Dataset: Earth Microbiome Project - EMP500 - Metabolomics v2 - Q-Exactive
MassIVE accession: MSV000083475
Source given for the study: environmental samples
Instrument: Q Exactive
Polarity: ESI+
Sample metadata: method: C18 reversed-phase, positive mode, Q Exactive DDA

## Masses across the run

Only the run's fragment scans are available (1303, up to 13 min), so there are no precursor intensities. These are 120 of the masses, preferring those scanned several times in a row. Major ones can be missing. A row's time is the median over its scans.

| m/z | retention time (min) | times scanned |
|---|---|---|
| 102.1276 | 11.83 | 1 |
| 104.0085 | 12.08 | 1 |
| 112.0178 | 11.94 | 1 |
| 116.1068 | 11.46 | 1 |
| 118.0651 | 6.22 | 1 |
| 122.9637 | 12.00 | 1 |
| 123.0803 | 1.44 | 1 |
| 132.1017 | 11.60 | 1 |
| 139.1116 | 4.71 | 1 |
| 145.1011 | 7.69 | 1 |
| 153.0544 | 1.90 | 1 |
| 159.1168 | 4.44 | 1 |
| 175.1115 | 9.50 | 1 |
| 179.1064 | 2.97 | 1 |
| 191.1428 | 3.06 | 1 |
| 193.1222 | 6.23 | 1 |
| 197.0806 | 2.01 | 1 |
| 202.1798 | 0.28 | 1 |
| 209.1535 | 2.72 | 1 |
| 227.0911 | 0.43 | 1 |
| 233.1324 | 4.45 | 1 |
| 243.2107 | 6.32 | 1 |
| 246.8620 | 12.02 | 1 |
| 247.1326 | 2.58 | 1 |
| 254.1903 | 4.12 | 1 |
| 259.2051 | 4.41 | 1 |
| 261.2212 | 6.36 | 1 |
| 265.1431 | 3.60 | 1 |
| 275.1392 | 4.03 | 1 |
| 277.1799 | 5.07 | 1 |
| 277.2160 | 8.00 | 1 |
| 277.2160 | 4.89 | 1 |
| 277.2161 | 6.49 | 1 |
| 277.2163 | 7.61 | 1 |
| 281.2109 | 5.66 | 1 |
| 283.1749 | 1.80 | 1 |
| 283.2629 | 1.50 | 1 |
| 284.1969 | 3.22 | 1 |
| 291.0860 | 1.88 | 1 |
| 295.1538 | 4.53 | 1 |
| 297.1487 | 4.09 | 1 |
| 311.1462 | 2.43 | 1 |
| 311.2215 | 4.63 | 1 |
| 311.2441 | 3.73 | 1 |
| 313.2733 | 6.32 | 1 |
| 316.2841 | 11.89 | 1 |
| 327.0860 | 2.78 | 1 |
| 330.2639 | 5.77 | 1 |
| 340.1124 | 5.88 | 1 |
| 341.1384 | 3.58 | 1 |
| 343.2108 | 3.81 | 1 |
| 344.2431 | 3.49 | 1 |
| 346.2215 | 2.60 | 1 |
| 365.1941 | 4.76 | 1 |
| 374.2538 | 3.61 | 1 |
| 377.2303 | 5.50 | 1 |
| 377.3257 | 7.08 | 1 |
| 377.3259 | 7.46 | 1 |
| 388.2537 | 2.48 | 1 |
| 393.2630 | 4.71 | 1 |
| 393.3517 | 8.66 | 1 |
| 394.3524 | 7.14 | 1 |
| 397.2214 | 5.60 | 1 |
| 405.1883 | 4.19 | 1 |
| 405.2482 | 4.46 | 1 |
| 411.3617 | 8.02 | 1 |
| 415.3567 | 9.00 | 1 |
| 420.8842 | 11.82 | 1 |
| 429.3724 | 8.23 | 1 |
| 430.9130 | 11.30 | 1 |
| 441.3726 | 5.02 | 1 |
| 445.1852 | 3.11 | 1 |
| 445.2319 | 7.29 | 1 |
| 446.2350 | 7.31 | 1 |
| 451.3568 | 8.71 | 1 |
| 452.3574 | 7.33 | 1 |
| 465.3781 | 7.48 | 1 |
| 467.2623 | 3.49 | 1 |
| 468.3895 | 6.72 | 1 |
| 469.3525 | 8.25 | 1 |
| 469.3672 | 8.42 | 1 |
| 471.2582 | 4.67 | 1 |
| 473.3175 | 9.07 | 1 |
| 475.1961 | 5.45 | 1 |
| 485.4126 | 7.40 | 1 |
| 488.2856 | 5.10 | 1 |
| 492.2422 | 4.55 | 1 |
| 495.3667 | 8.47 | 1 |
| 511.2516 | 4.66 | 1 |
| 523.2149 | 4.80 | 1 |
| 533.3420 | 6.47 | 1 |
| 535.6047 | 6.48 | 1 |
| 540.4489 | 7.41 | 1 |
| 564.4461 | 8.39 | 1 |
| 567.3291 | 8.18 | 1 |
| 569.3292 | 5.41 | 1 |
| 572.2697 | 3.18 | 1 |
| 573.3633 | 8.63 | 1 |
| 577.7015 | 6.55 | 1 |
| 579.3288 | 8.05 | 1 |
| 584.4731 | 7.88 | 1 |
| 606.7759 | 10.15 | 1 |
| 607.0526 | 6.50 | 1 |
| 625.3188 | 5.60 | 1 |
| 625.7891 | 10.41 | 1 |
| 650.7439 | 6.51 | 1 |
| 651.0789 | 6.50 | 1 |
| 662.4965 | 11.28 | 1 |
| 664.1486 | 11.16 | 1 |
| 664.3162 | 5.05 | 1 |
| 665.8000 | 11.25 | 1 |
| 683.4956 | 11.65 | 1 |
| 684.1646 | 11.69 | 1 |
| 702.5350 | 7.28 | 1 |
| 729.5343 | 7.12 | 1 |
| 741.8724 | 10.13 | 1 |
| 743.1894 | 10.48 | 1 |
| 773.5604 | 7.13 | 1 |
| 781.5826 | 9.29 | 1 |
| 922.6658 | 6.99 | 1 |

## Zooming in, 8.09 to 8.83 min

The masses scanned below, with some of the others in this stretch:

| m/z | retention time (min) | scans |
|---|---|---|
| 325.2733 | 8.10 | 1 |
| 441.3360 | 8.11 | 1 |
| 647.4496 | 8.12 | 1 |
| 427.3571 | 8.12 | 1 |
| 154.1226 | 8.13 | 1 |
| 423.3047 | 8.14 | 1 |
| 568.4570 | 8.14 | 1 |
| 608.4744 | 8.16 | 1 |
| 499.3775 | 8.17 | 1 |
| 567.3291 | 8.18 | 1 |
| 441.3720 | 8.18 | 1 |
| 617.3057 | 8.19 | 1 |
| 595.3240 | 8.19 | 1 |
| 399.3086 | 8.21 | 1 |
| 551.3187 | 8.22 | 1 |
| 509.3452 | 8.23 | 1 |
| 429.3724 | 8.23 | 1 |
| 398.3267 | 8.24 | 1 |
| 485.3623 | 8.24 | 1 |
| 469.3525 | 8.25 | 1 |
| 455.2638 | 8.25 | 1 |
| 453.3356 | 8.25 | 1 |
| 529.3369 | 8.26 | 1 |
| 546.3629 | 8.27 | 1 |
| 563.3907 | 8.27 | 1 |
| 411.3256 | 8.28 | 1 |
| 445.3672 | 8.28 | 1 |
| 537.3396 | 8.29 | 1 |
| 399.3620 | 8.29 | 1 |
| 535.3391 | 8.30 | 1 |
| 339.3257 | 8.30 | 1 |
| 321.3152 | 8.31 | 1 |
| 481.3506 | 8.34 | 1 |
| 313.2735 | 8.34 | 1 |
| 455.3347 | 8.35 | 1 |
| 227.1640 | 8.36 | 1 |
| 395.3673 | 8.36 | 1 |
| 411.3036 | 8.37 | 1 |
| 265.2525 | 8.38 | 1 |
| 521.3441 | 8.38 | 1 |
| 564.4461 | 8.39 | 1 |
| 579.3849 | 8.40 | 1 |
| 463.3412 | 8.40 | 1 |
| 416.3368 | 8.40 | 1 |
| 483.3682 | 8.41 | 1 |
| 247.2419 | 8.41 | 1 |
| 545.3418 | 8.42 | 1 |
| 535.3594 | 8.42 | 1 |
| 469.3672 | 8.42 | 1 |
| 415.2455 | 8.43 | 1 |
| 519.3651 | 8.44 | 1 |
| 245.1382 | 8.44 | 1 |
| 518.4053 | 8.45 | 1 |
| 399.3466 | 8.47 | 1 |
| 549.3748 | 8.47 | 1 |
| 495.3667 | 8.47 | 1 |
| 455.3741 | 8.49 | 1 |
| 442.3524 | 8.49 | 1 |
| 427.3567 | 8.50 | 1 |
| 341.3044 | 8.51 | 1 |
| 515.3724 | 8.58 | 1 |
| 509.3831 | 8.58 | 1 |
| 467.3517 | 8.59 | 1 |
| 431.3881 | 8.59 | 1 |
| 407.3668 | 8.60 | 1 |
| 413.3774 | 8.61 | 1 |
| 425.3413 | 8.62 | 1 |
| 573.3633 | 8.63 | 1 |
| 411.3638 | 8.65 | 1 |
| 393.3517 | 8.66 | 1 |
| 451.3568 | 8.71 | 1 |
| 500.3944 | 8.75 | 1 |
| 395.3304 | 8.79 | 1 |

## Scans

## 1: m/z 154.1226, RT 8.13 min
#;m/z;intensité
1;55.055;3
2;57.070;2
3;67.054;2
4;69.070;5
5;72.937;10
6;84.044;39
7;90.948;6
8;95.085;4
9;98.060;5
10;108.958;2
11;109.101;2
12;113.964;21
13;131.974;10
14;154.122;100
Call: Ion formula C9H16NO+; adduct and structure open. Confidence 0.99.
Peaks: 55.055 = C4H7+ loss of C5H9NO; 57.070 = C4H9+ loss of C5H7NO; 67.054 = C5H7+ loss of C4H9NO; 69.070 = C5H9+ loss of C4H7NO; 84.044 = C4H6NO+ loss of C5H10; 95.085 = C7H11+ loss of C2H5NO; 98.060 = C5H8NO+ loss of C4H8; 109.101 = C8H13+ loss of CH3NO; 154.122 = C9H16NO+ precursor

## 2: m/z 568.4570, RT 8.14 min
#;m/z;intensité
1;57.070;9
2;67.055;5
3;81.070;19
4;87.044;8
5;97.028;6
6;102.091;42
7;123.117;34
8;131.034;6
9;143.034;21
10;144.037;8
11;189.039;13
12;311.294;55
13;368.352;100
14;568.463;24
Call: Ion formula C33H62NO6+; adduct and structure open. Confidence 0.99. Likely class: Fatty Acyls.
Peaks: 57.070 = C4H9+; 67.055 = C5H7+; 81.070 = C6H9+; 87.044 = C4H7O2+; 97.028 = C5H5O2+; 102.091 = C5H12NO+; 123.117 = C9H15+; 131.034 = C5H7O4+; 143.034 = C6H7O4+; 189.039 = C7H9O6+; 311.294 = C20H39O2+; 368.352 = C23H46NO2+; 568.463 = C33H62NO6+ precursor

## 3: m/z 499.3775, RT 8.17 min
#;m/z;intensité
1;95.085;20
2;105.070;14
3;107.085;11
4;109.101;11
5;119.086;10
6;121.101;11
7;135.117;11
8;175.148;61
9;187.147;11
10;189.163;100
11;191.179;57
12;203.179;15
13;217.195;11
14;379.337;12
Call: Ion formula C32H51O4+; adduct and structure open. Confidence 1.00. Likely class: Prenol lipids.
Peaks: 95.085 = C7H11+; 105.070 = C8H9+; 107.085 = C8H11+; 109.101 = C8H13+; 119.086 = C9H11+; 121.101 = C9H13+; 135.117 = C10H15+; 175.148 = C13H19+; 187.147 = C14H19+; 189.163 = C14H21+; 191.179 = C14H23+; 203.179 = C15H23+; 217.195 = C16H25+

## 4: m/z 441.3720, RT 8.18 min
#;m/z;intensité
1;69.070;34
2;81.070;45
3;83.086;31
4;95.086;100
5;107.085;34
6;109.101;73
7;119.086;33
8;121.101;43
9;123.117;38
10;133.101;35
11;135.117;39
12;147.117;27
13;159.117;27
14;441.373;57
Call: Ion formula C30H49O2+; adduct and structure open. Confidence 1.00. Likely class: Prenol lipids.
Peaks: 69.070 = C5H9+; 81.070 = C6H9+; 83.086 = C6H11+; 95.086 = C7H11+; 107.085 = C8H11+; 109.101 = C8H13+; 119.086 = C9H11+; 121.101 = C9H13+; 123.117 = C9H15+; 133.101 = C10H13+; 135.117 = C10H15+; 147.117 = C11H15+; 159.117 = C12H15+; 441.373 = C30H49O2+ precursor

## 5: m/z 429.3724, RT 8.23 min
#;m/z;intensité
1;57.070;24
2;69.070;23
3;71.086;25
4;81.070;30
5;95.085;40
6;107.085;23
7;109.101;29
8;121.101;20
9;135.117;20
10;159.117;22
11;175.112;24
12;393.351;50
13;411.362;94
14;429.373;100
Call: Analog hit: cholestan-6-oxo-3,5-diol (LMST01010126) | CC(C)CCCC(C)C1CCC2C3CC(=O)C4(O)CC(O)CCC4(C)C3CCC12C | [M+H-H2O]+ | delta +28.0313 | +C2H4. Ion formula C29H49O2+. Treat the relationship as a lead only.
Peaks: 57.070 = C4H9+; 69.070 = C5H9+; 71.086 = C5H11+; 81.070 = C6H9+; 95.085 = C7H11+; 107.085 = C8H11+; 109.101 = C8H13+; 121.101 = C9H13+; 135.117 = C10H15+; 159.117 = C12H15+; 175.112 = C12H15O+; 393.351 = C29H45+ loss of 2 H2O; 411.362 = C29H47O+ loss of H2O; 429.373 = C29H49O2+ precursor

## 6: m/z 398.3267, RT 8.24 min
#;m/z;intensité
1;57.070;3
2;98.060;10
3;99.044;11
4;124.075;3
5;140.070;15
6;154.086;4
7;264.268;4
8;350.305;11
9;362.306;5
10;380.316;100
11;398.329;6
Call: Ion formula C23H44NO4+; adduct and structure open. Confidence 0.99.
Peaks: 98.060 = C5H8NO+; 99.044 = C5H7O2+; 140.070 = C7H10NO2+; 264.268 = C18H34N+ loss of C5H10O4; 350.305 = C22H40NO2+ loss of CH4O2; 362.306 = C23H40NO2+ loss of 2 H2O; 380.316 = C23H42NO3+ loss of H2O; 398.329 = C23H44NO4+ precursor

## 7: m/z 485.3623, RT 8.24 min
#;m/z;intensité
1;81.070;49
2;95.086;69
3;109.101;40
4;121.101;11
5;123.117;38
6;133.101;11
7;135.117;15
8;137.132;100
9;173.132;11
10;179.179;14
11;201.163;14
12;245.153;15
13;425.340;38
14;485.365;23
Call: Level 3: related to the [M+H-H2O]+ ion of Betulinic Acid, C=C(C)C1CCC2(C(=O)O)CCC3(C)C(CCC4C5(C)CCC(O)C(C)(C)C5CCC43C)C12, with +CH2O2 (+46.0055 Da). That gives C31H49O4+. The link is tentative.
Peaks: 81.070 = C6H9+; 95.086 = C7H11+; 109.101 = C8H13+; 121.101 = C9H13+; 123.117 = C9H15+; 133.101 = C10H13+; 135.117 = C10H15+; 137.132 = C10H17+; 173.132 = C13H17+; 179.179 = C13H23+; 201.163 = C15H21+; 245.153 = C16H21O2+; 485.365 = C31H49O4+ precursor

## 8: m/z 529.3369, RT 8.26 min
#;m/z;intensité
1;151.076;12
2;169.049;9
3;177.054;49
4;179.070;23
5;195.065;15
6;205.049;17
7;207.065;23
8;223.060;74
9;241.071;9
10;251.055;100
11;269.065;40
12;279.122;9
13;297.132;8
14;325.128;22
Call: Ion formula probably C28H49O9+. This ion alone may not settle the call. Confidence 0.86.
Peaks: 151.076 = C9H11O2+; 169.049 = C8H9O4+; 177.054 = C10H9O3+; 179.070 = C10H11O3+; 195.065 = C10H11O4+; 205.049 = C11H9O4+; 207.065 = C11H11O4+; 223.060 = C11H11O5+; 241.071 = C11H13O6+; 251.055 = C12H11O6+; 269.065 = C12H13O7+; 279.122 = C15H19O5+; 297.132 = C15H21O6+

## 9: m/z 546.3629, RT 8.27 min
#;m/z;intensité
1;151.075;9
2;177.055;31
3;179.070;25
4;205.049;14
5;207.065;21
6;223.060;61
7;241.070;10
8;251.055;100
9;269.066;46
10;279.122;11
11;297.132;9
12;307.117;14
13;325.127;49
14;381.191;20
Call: Ion C28H52NO9+, likely [M+NH4]+ of C28H48O9; structure open. Confidence 0.87.
Peaks: 151.075 = C9H11O2+; 177.055 = C10H9O3+; 179.070 = C10H11O3+; 205.049 = C11H9O4+; 207.065 = C11H11O4+; 223.060 = C11H11O5+; 241.070 = C11H13O6+; 251.055 = C12H11O6+; 269.066 = C12H13O7+; 279.122 = C15H19O5+

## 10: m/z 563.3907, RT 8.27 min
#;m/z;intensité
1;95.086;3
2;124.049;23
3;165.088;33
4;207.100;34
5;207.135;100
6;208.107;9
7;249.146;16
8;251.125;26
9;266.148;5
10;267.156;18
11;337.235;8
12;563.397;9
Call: Ion formula probably C28H55N2O9+. This ion alone may not settle the call.

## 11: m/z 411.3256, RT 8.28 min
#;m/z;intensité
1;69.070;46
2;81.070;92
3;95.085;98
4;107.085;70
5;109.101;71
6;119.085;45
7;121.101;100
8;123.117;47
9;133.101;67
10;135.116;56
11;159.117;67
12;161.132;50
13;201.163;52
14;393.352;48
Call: Ion formula C28H43O2+; adduct and structure open. Confidence 1.00.
Peaks: 69.070 = C5H9+; 81.070 = C6H9+; 95.085 = C7H11+; 107.085 = C8H11+; 109.101 = C8H13+; 119.085 = C9H11+; 121.101 = C9H13+; 123.117 = C9H15+; 133.101 = C10H13+; 135.116 = C10H15+; 159.117 = C12H15+; 161.132 = C12H17+; 201.163 = C15H21+

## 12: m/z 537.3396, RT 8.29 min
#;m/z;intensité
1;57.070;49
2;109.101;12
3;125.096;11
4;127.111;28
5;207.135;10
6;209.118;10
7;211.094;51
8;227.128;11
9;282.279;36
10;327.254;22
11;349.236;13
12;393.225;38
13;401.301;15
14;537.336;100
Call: Low-mass fragments fit 127.111 C8H15O+, 125.096 C8H13O+, 109.101 C8H13+, 57.070 C4H9+.

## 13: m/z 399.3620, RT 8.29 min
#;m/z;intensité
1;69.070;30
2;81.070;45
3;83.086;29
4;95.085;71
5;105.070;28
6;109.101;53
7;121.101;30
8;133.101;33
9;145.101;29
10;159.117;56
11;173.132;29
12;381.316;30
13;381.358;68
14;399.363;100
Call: Ion formula C28H47O+; adduct and structure open. Confidence 1.00. Likely class: Steroids and steroid derivatives.
Peaks: 69.070 = C5H9+; 81.070 = C6H9+; 83.086 = C6H11+; 95.085 = C7H11+; 105.070 = C8H9+; 109.101 = C8H13+; 121.101 = C9H13+; 133.101 = C10H13+; 145.101 = C11H13+; 159.117 = C12H15+; 173.132 = C13H17+; 399.363 = C28H47O+ precursor

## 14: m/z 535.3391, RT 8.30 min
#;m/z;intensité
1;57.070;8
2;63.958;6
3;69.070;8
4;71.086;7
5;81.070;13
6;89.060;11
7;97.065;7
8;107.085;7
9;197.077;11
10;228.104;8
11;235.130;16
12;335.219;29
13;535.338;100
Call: Ion formula probably C32H48NaO5+. Confidence 0.59.
Peaks: 57.070 = C4H9+; 69.070 = C5H9+; 71.086 = C5H11+; 81.070 = C6H9+; 97.065 = C6H9O+; 107.085 = C8H11+; 197.077 = C8H14NaO4+; 235.130 = C12H20NaO3+; 335.219 = C18H32NaO4+; 535.338 = C32H48NaO5+ precursor
Possible structures for C32H48O5 [M+Na]+ (probability): Ganoderic Acid X, CC(=O)OC1CC(C(C)CCC=C(C)C(=O)O)C2(C)CC=C3C(=CCC4C3(C)CCC(O)C4(C)C)C12C (0.10); none of these (0.90)

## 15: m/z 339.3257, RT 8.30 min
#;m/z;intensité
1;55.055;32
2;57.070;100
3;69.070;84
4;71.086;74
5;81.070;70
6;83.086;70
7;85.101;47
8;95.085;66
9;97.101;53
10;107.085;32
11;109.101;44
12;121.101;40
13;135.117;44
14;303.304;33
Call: Ion C22H43O2+, likely [M+H-H2O]+ of C22H44O3; structure open. Confidence 0.83. Likely class: Fatty Acyls.
Peaks: 55.055 = C4H7+; 57.070 = C4H9+; 69.070 = C5H9+; 71.086 = C5H11+; 81.070 = C6H9+; 83.086 = C6H11+; 85.101 = C6H13+; 95.085 = C7H11+; 97.101 = C7H13+; 107.085 = C8H11+; 109.101 = C8H13+; 121.101 = C9H13+; 135.117 = C10H15+; 303.304 = C22H39+ loss of 2 H2O

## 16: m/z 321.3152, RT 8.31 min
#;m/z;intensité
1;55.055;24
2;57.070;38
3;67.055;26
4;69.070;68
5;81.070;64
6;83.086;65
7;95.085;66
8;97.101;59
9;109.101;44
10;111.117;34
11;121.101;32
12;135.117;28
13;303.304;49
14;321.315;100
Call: Elutes with scan 15, and the two masses fit one molecule, C22H44O3, as [M+H-H2O]+ there and [M+H-2H2O]+ here. The ion is then C22H41O+.
Peaks: 55.055 = C4H7+; 57.070 = C4H9+; 67.055 = C5H7+; 69.070 = C5H9+; 81.070 = C6H9+; 83.086 = C6H11+; 95.085 = C7H11+; 97.101 = C7H13+; 109.101 = C8H13+; 111.117 = C8H15+; 121.101 = C9H13+; 135.117 = C10H15+ loss of C12H26O; 303.304 = C22H39+ loss of H2O; 321.315 = C22H41O+ precursor

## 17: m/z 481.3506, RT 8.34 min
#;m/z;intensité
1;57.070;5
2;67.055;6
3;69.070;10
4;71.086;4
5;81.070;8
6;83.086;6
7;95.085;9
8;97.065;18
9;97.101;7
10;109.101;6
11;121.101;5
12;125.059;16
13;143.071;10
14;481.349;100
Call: Ion formula probably C28H49O6+. This scan alone may not settle the call. Confidence 0.59.
Peaks: 57.070 = C4H9+; 67.055 = C5H7+; 69.070 = C5H9+; 71.086 = C5H11+; 81.070 = C6H9+; 83.086 = C6H11+; 95.085 = C7H11+; 97.065 = C6H9O+; 97.101 = C7H13+; 109.101 = C8H13+; 121.101 = C9H13+; 125.059 = C7H9O2+; 143.071 = C7H11O3+; 481.349 = C28H49O6+ precursor

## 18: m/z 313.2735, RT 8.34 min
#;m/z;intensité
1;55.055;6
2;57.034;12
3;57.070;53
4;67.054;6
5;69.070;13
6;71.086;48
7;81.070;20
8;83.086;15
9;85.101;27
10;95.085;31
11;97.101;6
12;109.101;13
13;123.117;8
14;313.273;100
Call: Ion formula C19H37O3+; adduct and structure open. Confidence 1.00.
Peaks: 55.055 = C4H7+; 57.034 = C3H5O+; 57.070 = C4H9+; 67.054 = C5H7+; 69.070 = C5H9+; 71.086 = C5H11+; 81.070 = C6H9+; 83.086 = C6H11+; 85.101 = C6H13+; 95.085 = C7H11+; 97.101 = C7H13+; 109.101 = C8H13+; 123.117 = C9H15+ loss of C10H22O3; 313.273 = C19H37O3+ precursor

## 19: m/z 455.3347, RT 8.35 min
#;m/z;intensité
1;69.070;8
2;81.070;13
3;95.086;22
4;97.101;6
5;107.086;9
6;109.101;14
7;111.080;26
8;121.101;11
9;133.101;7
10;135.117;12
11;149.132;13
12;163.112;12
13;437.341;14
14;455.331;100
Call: Ion formula probably C29H44NO3+. What was isolated is the M+1 isotope of that ion. Confidence 0.57.

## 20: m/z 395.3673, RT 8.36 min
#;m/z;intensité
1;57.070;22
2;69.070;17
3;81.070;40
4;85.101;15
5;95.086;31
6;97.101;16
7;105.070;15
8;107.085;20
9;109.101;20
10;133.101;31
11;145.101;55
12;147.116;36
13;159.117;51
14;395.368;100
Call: Ion C29H47+, likely [M+H-2H2O]+ of C29H50O2; structure open. Confidence 0.86. Likely class: Steroids and steroid derivatives.
Peaks: 57.070 = C4H9+; 69.070 = C5H9+; 81.070 = C6H9+; 85.101 = C6H13+; 95.086 = C7H11+; 97.101 = C7H13+; 105.070 = C8H9+; 107.085 = C8H11+; 109.101 = C8H13+; 133.101 = C10H13+; 145.101 = C11H13+; 147.116 = C11H15+; 159.117 = C12H15+; 395.368 = C29H47+ precursor

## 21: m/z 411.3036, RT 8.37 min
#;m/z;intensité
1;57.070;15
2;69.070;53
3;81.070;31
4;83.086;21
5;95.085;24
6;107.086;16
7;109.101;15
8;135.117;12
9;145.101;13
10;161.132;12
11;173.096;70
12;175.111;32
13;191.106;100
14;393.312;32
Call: Low-mass fragments fit 161.132 C12H17+, 145.101 C11H13+, 135.117 C10H15+, 109.101 C8H13+, 107.086 C8H11+, 95.085 C7H11+, 83.086 C6H11+, 81.070 C6H9+, 69.070 C5H9+, 57.070 C4H9+. Ranked ion formulas (unconfirmed): C23H43N2O2S+ 0.19.

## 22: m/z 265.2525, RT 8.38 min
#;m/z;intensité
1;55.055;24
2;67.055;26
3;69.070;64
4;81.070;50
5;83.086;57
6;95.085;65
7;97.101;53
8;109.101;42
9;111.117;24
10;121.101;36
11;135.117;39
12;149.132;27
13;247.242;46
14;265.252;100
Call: [M+H-H2O]+ of FA 18:1, C18H34O2; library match, given at the level the spectrum supports.
Peaks: 55.055 = C4H7+; 67.055 = C5H7+ loss of C13H26O; 69.070 = C5H9+ loss of C13H24O; 81.070 = C6H9+ loss of C12H24O; 83.086 = C6H11+ loss of C12H22O; 95.085 = C7H11+ loss of C11H22O; 97.101 = C7H13+ loss of C11H20O; 109.101 = C8H13+ loss of C10H20O; 111.117 = C8H15+ loss of C10H18O; 121.101 = C9H13+ loss of C9H20O; 135.117 = C10H15+ loss of C8H18O; 149.132 = C11H17+ loss of C7H16O; 247.242 = C18H31+ loss of H2O; 265.252 = C18H33O+ precursor

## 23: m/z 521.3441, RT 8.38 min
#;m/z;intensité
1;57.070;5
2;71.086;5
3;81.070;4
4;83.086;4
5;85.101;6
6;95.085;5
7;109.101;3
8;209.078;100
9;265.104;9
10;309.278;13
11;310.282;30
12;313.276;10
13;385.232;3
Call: Low-mass fragments fit 85.101 C6H13+, 71.086 C5H11+, 57.070 C4H9+.

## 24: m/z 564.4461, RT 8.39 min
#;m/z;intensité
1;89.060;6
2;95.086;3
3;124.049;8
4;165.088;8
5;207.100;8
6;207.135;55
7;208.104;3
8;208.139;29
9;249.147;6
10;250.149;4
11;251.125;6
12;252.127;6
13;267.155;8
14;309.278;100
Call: Tentatively CCCCCCCCC=CCCCCCCCC(=O)OCCOCCOCCOCCOCCOCCO or a related isomer (C30H58O8, [M+NH4]+). Confidence 0.61.
Peaks: 309.278 = C20H37O2+

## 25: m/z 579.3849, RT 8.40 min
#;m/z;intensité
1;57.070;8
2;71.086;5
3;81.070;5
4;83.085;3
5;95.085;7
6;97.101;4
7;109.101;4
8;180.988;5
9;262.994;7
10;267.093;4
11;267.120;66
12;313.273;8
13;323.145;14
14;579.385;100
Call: Ion formula probably C31H56NaO8+.
Peaks: 57.070 = C4H9+; 71.086 = C5H11+; 81.070 = C6H9+; 83.085 = C6H11+; 95.085 = C7H11+; 97.101 = C7H13+; 109.101 = C8H13+; 267.120 = C12H20NaO5+; 313.273 = C19H37O3+; 323.145 = C15H24NaO6+; 579.385 = C31H56NaO8+ precursor

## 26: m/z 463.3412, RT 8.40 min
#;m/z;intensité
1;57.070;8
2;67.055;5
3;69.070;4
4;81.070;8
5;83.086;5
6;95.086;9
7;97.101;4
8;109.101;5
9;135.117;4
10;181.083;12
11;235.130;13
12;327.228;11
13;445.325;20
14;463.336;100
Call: Low-mass fragments fit 135.117 C10H15+, 109.101 C8H13+, 97.101 C7H13+, 95.086 C7H11+, 83.086 C6H11+, 81.070 C6H9+, 69.070 C5H9+, 67.055 C5H7+.

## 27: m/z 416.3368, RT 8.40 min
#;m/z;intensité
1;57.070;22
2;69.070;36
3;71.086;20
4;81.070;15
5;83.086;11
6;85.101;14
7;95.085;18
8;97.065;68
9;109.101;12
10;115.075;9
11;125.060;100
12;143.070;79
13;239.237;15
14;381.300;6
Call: Ion formula C23H46NO5+; adduct and structure open. Confidence 1.00. Likely class: Fatty Acyls.
Peaks: 57.070 = C4H9+; 69.070 = C5H9+; 71.086 = C5H11+; 81.070 = C6H9+; 83.086 = C6H11+; 85.101 = C6H13+; 95.085 = C7H11+; 97.065 = C6H9O+; 109.101 = C8H13+; 115.075 = C6H11O2+; 125.060 = C7H9O2+; 143.070 = C7H11O3+; 239.237 = C16H31O+ loss of C7H15NO4; 381.300 = C23H41O4+ loss of H2O + NH3

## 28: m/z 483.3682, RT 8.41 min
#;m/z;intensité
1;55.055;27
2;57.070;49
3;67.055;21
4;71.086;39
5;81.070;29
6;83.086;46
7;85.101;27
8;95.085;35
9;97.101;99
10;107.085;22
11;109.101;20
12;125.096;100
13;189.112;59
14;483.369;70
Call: Ion formula probably C28H51O6+. This ion alone may not settle the call. Confidence 0.70.
Peaks: 55.055 = C4H7+; 57.070 = C4H9+; 67.055 = C5H7+; 71.086 = C5H11+; 81.070 = C6H9+; 83.086 = C6H11+; 85.101 = C6H13+; 95.085 = C7H11+; 97.101 = C7H13+; 107.085 = C8H11+; 109.101 = C8H13+; 125.096 = C8H13O+; 189.112 = C9H17O4+; 483.369 = C28H51O6+ precursor

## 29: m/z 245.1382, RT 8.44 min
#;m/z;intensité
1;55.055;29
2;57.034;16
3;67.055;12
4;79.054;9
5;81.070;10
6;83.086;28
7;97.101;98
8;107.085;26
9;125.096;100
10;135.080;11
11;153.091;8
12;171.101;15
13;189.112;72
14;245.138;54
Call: Ion formula C12H21O5+; adduct and structure open. Confidence 1.00.
Peaks: 55.055 = C4H7+ loss of C8H14O5; 57.034 = C3H5O+ loss of C9H16O4; 67.055 = C5H7+ loss of C7H14O5; 79.054 = C6H7+ loss of C6H14O5; 81.070 = C6H9+ loss of C6H12O5; 83.086 = C6H11+ loss of C6H10O5; 97.101 = C7H13+ loss of C5H8O5; 107.085 = C8H11+ loss of C4H10O5; 125.096 = C8H13O+ loss of C4H8O4; 135.080 = C9H11O+; 153.091 = C9H13O2+ loss of C3H8O3; 171.101 = C9H15O3+ loss of C3H6O2; 189.112 = C9H17O4+ loss of C3H4O; 245.138 = C12H21O5+ precursor

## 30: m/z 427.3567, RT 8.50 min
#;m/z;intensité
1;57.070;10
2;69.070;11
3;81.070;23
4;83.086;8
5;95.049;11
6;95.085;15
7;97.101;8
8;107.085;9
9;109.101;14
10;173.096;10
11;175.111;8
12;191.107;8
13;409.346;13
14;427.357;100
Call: Ion formula C29H47O2+; adduct and structure open. Confidence 0.98. Likely class: Steroids and steroid derivatives.
Peaks: 57.070 = C4H9+; 69.070 = C5H9+; 81.070 = C6H9+; 83.086 = C6H11+; 95.049 = C6H7O+; 95.085 = C7H11+; 97.101 = C7H13+; 107.085 = C8H11+; 109.101 = C8H13+; 173.096 = C12H13O+; 175.111 = C12H15O+; 191.107 = C12H15O2+; 409.346 = C29H45O+ loss of H2O; 427.357 = C29H47O2+ precursor
Possible structures for C29H46O2 [M+H]+ (probability): CCC(CCC(C)C1CCC2(C)C1CCC1C2CC(=O)C2=CC(=O)CCC21C)C(C)C (0.07); CCC(CCC(C)C1CCC2C3=CC(=O)C4CC(=O)CCC4(C)C3CCC21C)C(C)C (in silico) (0.06); none of these (0.87)

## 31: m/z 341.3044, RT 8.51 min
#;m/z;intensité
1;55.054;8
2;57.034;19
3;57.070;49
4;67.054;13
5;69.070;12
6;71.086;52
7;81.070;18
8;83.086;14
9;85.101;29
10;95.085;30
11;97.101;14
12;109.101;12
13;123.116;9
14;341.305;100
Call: Ion formula C21H41O3+; adduct and structure open. Confidence 1.00. Likely class: Glycerolipids.
Peaks: 55.054 = C4H7+; 57.034 = C3H5O+; 57.070 = C4H9+; 67.054 = C5H7+; 69.070 = C5H9+; 71.086 = C5H11+; 81.070 = C6H9+; 83.086 = C6H11+; 85.101 = C6H13+; 95.085 = C7H11+; 97.101 = C7H13+; 109.101 = C8H13+; 123.116 = C9H15+; 341.305 = C21H41O3+ precursor

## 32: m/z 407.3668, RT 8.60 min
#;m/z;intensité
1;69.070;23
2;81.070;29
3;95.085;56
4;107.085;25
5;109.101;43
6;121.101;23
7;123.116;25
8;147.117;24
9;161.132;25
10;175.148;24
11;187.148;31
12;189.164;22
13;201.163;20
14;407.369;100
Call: Ion formula C30H47+; adduct and structure open. Confidence 0.97.
Peaks: 69.070 = C5H9+; 81.070 = C6H9+; 95.085 = C7H11+; 107.085 = C8H11+; 109.101 = C8H13+; 121.101 = C9H13+; 123.116 = C9H15+; 147.117 = C11H15+; 161.132 = C12H17+; 175.148 = C13H19+; 187.148 = C14H19+; 189.164 = C14H21+; 407.369 = C30H47+ precursor

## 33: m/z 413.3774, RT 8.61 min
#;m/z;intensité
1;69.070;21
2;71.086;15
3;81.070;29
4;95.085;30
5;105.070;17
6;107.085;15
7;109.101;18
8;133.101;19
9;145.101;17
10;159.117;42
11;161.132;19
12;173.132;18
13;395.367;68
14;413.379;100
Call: Ion formula C29H49O+; adduct and structure open. Confidence 1.00.
Peaks: 69.070 = C5H9+; 71.086 = C5H11+; 81.070 = C6H9+; 95.085 = C7H11+; 105.070 = C8H9+; 107.085 = C8H11+; 109.101 = C8H13+; 133.101 = C10H13+; 145.101 = C11H13+; 159.117 = C12H15+; 161.132 = C12H17+; 173.132 = C13H17+; 395.367 = C29H47+ loss of H2O; 413.379 = C29H49O+ precursor

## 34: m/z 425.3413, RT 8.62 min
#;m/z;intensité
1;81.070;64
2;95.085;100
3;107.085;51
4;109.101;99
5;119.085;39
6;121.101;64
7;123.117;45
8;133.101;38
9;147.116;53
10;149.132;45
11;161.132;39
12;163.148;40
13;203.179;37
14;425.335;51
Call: Formula only (level 4): ion C29H45O2+; adduct uncertain.
Peaks: 81.070 = C6H9+; 95.085 = C7H11+; 107.085 = C8H11+; 109.101 = C8H13+; 119.085 = C9H11+; 121.101 = C9H13+; 123.117 = C9H15+; 133.101 = C10H13+; 147.116 = C11H15+; 149.132 = C11H17+; 161.132 = C12H17+; 163.148 = C12H19+; 203.179 = C15H23+

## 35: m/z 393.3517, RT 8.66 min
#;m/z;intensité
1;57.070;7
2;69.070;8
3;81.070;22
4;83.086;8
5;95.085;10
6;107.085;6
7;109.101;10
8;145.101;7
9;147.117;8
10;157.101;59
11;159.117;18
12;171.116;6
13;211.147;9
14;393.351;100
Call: Ion formula C29H45+; adduct and structure open. This ion alone may not settle the call. Confidence 0.92.
Peaks: 57.070 = C4H9+; 69.070 = C5H9+; 81.070 = C6H9+; 83.086 = C6H11+; 95.085 = C7H11+; 107.085 = C8H11+; 109.101 = C8H13+; 145.101 = C11H13+; 147.117 = C11H15+; 157.101 = C12H13+; 159.117 = C12H15+; 171.116 = C13H15+; 211.147 = C16H19+ loss of C13H26; 393.351 = C29H45+ precursor

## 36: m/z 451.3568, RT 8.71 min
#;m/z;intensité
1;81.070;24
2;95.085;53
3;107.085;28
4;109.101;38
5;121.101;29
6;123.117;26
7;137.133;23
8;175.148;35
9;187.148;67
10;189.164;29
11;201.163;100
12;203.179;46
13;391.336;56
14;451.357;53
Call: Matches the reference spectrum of methyl betulonate. Formula C31H48O3, ion [M+H-H2O]+, structure C=C(C)C1CCC2(C(=O)OC)CCC3(C)C(CCC4C5(C)CCC(=O)C(C)(C)C5CCC43C)C12. Belongs to Lipids and lipid-like molecules / Prenol lipids.
Peaks: 81.070 = C6H9+; 95.085 = C7H11+; 107.085 = C8H11+; 109.101 = C8H13+; 121.101 = C9H13+; 123.117 = C9H15+; 137.133 = C10H17+; 175.148 = C13H19+; 187.148 = C14H19+; 189.164 = C14H21+; 201.163 = C15H21+; 203.179 = C15H23+; 391.336 = C29H43+ loss of C2H4O2; 451.357 = C31H47O2+ precursor

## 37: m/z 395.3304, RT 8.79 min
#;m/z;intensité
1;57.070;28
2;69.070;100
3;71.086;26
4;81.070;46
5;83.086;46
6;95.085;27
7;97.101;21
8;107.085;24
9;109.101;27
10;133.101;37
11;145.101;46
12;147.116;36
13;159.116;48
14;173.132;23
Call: Ion formula C28H43O+; adduct and structure open. Confidence 1.00. Likely class: Steroids and steroid derivatives.
Peaks: 57.070 = C4H9+; 69.070 = C5H9+; 71.086 = C5H11+; 81.070 = C6H9+; 83.086 = C6H11+; 95.085 = C7H11+; 97.101 = C7H13+; 107.085 = C8H11+; 109.101 = C8H13+; 133.101 = C10H13+; 145.101 = C11H13+; 147.116 = C11H15+; 159.116 = C12H15+; 173.132 = C13H17+

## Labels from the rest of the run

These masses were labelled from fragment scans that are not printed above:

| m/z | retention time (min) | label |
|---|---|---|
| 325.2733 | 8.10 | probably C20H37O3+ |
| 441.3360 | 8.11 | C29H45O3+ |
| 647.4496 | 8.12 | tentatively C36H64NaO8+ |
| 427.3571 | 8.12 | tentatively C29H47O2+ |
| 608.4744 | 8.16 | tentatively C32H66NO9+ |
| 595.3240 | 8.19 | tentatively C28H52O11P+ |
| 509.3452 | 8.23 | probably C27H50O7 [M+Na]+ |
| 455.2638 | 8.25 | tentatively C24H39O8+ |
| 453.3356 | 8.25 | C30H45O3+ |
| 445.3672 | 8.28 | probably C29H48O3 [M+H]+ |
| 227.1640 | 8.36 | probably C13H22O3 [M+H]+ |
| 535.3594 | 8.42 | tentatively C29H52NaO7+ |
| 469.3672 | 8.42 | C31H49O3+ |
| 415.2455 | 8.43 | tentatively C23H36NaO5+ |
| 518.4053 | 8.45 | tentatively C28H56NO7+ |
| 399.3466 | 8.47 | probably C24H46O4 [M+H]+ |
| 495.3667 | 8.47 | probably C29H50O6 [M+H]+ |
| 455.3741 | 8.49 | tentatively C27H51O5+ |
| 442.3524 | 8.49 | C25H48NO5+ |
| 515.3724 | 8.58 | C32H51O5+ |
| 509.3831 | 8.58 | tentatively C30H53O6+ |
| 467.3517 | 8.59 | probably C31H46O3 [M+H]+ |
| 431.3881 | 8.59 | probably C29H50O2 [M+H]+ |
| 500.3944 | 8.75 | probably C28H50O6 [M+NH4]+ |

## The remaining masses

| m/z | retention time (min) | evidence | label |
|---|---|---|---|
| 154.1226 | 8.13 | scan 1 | C9H16NO+ |
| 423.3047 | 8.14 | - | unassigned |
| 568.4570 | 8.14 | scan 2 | C33H62NO6+ |
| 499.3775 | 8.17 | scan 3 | C32H51O4+ |
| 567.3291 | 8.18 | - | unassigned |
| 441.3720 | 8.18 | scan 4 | C30H49O2+ |
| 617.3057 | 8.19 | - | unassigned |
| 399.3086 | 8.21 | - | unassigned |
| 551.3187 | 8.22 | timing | probably [M+Na]+ of the molecule that gives 546.3629 (C28H48O9) |
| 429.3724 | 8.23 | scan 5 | C29H49O2+ |
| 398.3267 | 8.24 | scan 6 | C23H44NO4+ |
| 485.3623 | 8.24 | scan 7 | C31H49O4+ |
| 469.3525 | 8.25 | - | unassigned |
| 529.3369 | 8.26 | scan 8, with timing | probably [M+H]+ of the molecule that gives 546.3629 (C28H48O9) |
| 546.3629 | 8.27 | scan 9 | probably C28H48O9 [M+NH4]+ |
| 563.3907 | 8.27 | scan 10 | tentatively C28H55N2O9+ |
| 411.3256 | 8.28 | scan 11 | C28H43O2+ |
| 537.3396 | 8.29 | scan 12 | unassigned |
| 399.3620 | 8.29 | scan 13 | C28H47O+ |
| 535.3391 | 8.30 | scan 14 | tentatively C32H48NaO5+ |
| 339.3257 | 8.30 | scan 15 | probably C22H44O3 [M+H-H2O]+ |
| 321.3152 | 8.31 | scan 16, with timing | probably [M+H-2H2O]+ of the molecule that gives 339.3257 (C22H44O3) |
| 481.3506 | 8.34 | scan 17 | tentatively C28H49O6+ |
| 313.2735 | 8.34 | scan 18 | C19H37O3+ |
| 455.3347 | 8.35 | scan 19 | perhaps an isotope peak of C29H44NO3+ |
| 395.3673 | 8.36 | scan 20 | probably C29H50O2 [M+H-2H2O]+ |
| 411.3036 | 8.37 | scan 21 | unassigned |
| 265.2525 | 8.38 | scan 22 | putatively FA 18:1, C18H34O2 [M+H-H2O]+ |
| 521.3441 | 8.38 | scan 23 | unassigned |
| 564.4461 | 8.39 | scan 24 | tentatively CCCCCCCCC=CCCCCCCCC(=O)OCCOCCOCCOCCOCCOCCO or an isomer, C30H58O8 [M+NH4]+, usually a lab contaminant |
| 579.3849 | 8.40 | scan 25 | tentatively C31H56NaO8+ |
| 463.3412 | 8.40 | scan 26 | unassigned |
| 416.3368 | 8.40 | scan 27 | C23H46NO5+ |
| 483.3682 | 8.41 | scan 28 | tentatively C28H51O6+ |
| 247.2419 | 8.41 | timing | probably [M+H-2H2O]+ of the molecule that gives 265.2525 (putatively FA 18:1) |
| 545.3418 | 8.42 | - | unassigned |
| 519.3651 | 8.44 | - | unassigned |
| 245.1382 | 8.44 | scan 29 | C12H21O5+ |
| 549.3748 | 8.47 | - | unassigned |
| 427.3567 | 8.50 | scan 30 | C29H47O2+ |
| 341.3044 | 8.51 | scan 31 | C21H41O3+ |
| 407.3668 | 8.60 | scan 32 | C30H47+ |
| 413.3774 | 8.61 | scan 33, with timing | probably [M+H-H2O]+ of the molecule that gives 431.3881 (C29H50O2) |
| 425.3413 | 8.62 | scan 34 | C29H45O2+ |
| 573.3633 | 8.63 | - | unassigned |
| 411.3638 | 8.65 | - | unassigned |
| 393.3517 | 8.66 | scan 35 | probably C29H45+ |
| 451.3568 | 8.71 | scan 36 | putatively methyl betulonate, C31H48O3 [M+H-H2O]+ |
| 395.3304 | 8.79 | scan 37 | C28H43O+ |

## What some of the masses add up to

- At 8.27 min, 3 masses probably come from one molecule, C28H48O9: 546.3629 [M+NH4]+, 529.3369 [M+H]+ and 551.3187 [M+Na]+.
- At 8.30 min, 2 masses probably come from one molecule, C22H44O3: 339.3257 [M+H-H2O]+ and 321.3152 [M+H-2H2O]+.
- At 8.38 min, 2 masses probably come from one molecule, putatively FA 18:1 (C18H34O2): 265.2525 [M+H-H2O]+ and 247.2419 [M+H-2H2O]+.
- At 8.59 min, 2 masses probably come from one molecule, C29H50O2: 431.3881 [M+H]+ and 413.3774 [M+H-H2O]+.